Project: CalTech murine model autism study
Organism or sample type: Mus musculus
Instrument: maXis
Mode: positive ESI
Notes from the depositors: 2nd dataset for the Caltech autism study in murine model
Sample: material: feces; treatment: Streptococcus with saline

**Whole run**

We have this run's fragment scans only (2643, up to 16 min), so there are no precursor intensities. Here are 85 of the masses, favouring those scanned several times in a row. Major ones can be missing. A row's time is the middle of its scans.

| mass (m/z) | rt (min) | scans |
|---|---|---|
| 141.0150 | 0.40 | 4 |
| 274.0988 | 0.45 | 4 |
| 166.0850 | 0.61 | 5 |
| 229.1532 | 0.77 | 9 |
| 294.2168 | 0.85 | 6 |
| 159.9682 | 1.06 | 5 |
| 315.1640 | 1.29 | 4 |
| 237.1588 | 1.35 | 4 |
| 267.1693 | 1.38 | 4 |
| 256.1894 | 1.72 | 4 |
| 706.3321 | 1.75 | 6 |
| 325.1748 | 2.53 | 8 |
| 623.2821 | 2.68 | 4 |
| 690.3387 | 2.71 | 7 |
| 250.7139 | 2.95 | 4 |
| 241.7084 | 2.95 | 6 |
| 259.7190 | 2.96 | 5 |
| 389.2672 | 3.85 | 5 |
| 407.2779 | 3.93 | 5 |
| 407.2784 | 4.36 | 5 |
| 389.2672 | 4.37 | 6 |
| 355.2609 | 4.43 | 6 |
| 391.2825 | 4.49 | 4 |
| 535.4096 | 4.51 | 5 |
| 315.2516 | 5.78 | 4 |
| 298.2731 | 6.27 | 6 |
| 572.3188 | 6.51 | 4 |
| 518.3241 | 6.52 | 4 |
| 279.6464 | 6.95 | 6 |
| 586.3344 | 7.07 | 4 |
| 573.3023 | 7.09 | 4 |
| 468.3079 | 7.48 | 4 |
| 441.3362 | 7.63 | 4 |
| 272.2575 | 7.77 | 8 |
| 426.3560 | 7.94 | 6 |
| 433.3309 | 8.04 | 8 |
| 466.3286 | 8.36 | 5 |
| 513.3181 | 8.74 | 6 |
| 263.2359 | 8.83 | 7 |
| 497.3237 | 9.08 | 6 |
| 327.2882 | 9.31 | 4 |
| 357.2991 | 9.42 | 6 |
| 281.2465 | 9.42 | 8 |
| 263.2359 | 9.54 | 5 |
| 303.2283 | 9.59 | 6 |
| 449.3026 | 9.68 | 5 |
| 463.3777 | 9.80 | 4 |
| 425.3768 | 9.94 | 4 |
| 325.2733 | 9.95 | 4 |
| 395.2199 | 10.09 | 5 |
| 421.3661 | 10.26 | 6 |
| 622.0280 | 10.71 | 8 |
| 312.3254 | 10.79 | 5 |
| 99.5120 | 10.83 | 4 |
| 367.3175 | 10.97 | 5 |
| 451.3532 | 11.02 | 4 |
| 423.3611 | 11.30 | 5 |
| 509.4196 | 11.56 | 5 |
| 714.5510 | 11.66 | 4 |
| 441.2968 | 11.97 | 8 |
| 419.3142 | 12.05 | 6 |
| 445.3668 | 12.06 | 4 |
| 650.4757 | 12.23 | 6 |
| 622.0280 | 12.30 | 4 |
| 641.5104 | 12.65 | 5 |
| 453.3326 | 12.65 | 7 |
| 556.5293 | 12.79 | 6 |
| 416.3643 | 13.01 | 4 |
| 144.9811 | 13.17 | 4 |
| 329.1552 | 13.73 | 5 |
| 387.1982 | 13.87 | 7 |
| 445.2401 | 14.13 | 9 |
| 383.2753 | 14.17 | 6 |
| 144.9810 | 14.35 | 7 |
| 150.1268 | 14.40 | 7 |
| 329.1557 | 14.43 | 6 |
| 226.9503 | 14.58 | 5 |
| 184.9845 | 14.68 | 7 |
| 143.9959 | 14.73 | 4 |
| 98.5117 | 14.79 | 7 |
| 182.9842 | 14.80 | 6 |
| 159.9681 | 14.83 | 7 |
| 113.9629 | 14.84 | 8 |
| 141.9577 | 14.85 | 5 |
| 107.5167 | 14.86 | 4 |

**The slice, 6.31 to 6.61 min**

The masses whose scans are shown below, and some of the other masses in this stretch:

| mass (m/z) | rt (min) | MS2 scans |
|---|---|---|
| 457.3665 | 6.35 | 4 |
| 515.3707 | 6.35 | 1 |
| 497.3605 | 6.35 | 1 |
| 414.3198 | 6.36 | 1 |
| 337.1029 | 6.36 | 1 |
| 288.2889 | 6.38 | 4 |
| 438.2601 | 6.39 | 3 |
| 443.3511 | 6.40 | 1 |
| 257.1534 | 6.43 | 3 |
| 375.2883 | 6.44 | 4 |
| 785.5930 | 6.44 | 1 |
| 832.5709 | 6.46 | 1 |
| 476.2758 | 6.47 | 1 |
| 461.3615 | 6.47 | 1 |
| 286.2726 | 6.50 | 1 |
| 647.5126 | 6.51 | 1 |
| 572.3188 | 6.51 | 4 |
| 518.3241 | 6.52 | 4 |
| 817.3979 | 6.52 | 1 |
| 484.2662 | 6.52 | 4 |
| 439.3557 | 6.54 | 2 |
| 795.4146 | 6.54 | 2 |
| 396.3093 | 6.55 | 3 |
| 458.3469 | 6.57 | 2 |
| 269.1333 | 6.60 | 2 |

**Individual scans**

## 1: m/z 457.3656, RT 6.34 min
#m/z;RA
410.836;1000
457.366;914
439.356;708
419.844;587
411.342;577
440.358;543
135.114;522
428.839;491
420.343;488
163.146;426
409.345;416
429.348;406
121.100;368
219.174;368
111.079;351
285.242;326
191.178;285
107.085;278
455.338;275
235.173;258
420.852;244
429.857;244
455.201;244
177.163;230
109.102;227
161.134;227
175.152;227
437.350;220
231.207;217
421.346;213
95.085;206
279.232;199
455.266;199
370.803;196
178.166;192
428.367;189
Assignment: Ion formula C30H49O3+; adduct and structure open. Some main peaks are unassigned, so the spectrum may be mixed.

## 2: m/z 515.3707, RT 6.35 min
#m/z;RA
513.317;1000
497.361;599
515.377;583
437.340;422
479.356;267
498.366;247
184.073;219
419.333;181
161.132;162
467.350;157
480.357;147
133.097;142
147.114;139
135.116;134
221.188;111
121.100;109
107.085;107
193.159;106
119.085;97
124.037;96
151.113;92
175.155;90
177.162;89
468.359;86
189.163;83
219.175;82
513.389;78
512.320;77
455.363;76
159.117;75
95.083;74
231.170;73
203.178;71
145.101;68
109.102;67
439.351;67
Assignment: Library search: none. No confident formula. Losses from the precursor: H2O to 497.361. Fragments with one fitting formula: 161.132 C12H17+, 159.117 C12H15+, 145.101 C11H13+, 135.116 C10H15+, 121.100 C9H13+, 119.085 C9H11+, 107.085 C8H11+.

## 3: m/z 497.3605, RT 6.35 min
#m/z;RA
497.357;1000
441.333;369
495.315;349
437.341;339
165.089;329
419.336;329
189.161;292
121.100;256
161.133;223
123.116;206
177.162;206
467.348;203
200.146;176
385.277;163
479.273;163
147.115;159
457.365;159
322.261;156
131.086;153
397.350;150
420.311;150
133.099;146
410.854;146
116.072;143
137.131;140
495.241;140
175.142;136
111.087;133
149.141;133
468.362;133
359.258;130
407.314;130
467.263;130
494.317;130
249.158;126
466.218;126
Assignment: Tentative composition C32H49O4+.

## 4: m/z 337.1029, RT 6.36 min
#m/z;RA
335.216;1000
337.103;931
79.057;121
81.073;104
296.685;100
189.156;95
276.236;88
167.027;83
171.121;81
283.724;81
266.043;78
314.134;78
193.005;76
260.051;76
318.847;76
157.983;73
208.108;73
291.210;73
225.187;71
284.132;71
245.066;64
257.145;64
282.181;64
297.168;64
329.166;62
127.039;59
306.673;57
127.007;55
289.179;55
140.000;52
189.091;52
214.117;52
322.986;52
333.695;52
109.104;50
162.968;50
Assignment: Tentative composition C18H18NaO5+. This spectrum alone may not be enough to confirm it.

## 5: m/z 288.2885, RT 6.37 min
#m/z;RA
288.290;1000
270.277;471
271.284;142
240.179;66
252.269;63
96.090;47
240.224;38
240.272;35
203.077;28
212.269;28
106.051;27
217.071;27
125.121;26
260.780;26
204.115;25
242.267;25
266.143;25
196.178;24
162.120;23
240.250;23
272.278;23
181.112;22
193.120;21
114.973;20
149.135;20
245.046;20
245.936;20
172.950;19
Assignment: Ion formula C17H38NO2+; adduct and structure open.
Annotated peaks:
288.290: C17H38NO2+ precursor
270.277: C17H36NO+ (H2O lost)
252.269: C17H34N+ (2 H2O lost)

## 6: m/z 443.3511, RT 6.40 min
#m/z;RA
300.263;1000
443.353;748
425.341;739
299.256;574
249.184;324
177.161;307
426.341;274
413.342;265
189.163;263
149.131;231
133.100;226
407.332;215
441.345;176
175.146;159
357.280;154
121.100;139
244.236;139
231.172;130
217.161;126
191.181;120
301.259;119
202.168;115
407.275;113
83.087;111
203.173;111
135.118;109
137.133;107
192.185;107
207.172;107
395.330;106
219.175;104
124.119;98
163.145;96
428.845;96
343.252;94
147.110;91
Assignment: Ion formula C29H47O3+; adduct and structure open.

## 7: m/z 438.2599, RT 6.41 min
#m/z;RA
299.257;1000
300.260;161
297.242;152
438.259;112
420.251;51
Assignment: Ion formula C20H41NO7P+; adduct and structure open. A better scan would help confirm this.
Annotated peaks:
438.259: C20H41NO7P+ precursor
420.251: C20H39NO6P+ (H2O lost)
299.257: C18H35O3+
297.242: C18H33O3+

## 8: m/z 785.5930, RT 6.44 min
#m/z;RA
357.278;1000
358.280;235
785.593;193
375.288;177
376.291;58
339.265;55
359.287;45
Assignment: Ion formula C48H81O8+; adduct and structure open. Class: Steroids and steroid derivatives.
Annotated peaks:
785.593: C48H81O8+ precursor
375.288: C24H39O3+
357.278: C24H37O2+
339.265: C24H35O+

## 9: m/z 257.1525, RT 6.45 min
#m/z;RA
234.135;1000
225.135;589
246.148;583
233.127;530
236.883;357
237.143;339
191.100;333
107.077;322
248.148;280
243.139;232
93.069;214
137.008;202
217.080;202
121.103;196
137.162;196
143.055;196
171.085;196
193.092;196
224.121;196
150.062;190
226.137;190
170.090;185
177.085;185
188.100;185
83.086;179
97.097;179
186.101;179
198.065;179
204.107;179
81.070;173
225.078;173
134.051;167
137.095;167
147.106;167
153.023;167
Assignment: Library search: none. No confident formula. Fragments with one fitting formula: 93.069 C7H9+, 83.086 C6H11+, 81.070 C6H9+.

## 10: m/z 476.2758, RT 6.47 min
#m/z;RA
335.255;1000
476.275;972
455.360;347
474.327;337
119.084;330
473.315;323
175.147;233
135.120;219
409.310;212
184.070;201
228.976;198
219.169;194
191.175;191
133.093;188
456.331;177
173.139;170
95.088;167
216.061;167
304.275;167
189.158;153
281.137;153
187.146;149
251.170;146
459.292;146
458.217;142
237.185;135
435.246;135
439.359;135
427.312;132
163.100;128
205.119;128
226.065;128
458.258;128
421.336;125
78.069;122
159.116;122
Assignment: Tentative composition C23H43NO7P+.

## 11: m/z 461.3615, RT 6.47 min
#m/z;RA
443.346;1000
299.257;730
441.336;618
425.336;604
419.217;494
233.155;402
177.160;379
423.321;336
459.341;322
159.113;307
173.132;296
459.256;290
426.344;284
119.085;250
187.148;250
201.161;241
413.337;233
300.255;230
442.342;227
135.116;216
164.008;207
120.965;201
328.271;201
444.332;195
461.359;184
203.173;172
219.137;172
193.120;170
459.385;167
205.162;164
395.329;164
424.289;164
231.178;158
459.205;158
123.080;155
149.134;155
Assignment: Tentative composition C29H49O4+.

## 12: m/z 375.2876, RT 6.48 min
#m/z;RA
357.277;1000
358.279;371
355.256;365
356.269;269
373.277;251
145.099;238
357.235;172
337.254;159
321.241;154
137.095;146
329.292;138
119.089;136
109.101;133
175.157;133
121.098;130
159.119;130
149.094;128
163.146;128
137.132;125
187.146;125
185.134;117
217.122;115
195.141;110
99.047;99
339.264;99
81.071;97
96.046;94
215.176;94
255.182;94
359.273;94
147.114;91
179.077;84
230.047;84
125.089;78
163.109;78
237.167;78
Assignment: Ion formula C24H39O3+; adduct and structure open.

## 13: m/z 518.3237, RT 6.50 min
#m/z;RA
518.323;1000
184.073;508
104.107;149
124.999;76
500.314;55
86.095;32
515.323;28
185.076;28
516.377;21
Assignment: Fragments are those of a lysophosphatidylcholine. Mass fits LPC 18:3, C26H48NO7P, as [M+H]+.
Annotated peaks:
518.323: C26H49NO7P+ precursor
184.073: C5H15NO4P+
124.999: C2H6O4P+
104.107: C5H14NO+

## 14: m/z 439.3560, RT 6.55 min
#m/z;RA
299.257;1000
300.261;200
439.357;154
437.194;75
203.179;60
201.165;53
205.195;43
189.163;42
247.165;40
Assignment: Ion formula C30H47O2+; adduct and structure open. A better scan would help confirm this. Some main peaks are unassigned, so the spectrum may be mixed.

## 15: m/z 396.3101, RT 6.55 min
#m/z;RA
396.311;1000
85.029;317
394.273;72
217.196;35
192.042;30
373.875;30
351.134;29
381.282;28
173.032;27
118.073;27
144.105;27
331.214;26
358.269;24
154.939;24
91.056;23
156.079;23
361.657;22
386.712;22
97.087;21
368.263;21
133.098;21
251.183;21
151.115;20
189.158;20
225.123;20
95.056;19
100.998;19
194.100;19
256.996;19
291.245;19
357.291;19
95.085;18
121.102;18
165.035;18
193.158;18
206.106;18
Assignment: Tentative composition C23H42NO4+.
Annotated peaks:
396.311: C23H42NO4+ precursor
193.158: C13H21O+
95.085: C7H11+
85.029: C4H5O2+

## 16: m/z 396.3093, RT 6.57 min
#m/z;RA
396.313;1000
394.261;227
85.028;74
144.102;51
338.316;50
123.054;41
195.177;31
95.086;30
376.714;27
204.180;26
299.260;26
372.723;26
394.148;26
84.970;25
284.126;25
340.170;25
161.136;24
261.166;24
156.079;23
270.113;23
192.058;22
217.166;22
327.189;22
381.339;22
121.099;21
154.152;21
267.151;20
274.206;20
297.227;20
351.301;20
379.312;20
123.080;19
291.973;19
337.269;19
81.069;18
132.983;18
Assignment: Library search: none. No confident formula. Fragments with one fitting formula: 144.102 C7H14NO2+, 123.080 C8H11O+, 95.086 C7H11+, 85.028 C4H5O2+, 81.069 C6H9+.

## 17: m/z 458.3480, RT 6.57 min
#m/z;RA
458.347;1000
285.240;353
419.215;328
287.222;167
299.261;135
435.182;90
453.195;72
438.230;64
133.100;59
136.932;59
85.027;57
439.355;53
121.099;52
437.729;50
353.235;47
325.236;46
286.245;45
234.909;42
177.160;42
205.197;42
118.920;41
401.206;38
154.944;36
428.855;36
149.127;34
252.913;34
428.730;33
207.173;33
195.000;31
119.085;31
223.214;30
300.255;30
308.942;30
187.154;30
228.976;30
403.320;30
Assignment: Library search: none. No confident formula. Fragments with one fitting formula: 149.127 C6H17N2O2+, 133.100 C10H13+, 119.085 C9H11+.

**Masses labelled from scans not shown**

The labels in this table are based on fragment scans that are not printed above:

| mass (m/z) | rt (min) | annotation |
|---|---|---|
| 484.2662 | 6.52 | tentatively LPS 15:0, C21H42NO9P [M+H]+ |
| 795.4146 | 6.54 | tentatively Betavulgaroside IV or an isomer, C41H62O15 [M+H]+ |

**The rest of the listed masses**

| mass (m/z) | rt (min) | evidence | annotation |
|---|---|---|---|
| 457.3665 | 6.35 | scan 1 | probably C30H49O3+ (the spectrum may be mixed) |
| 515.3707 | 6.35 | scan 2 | no label |
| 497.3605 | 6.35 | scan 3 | tentatively C32H49O4+ |
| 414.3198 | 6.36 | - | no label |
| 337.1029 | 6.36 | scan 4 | tentatively C18H18NaO5+ |
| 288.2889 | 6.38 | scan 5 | C17H38NO2+ |
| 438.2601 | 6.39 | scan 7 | probably C20H41NO7P+ |
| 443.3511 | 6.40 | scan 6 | probably C29H47O3+ |
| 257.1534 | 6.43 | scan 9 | no label |
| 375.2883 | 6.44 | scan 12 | probably C24H39O3+ |
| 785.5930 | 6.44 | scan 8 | C48H81O8+ |
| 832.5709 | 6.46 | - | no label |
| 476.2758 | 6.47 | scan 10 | tentatively C23H43NO7P+ |
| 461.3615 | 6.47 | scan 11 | tentatively C29H49O4+ |
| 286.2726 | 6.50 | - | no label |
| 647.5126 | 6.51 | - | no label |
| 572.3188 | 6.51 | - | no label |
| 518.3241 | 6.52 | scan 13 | LPC 18:3, C26H48NO7P [M+H]+ |
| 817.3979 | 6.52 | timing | probably [M+Na]+ of the molecule that gives 795.4146 (tentatively Betavulgaroside IV or an isomer) |
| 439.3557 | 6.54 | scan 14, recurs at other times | probably C30H47O2+ (the spectrum may be mixed) (perhaps background, or a peak's tail) |
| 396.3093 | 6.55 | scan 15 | tentatively C23H42NO4+ |
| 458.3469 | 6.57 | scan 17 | no label |
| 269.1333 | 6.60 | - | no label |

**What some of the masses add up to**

- At 6.54 min, 2 masses probably come from one molecule, tentatively Betavulgaroside IV or an isomer (C41H62O15): 795.4146 [M+H]+ and 817.3979 [M+Na]+.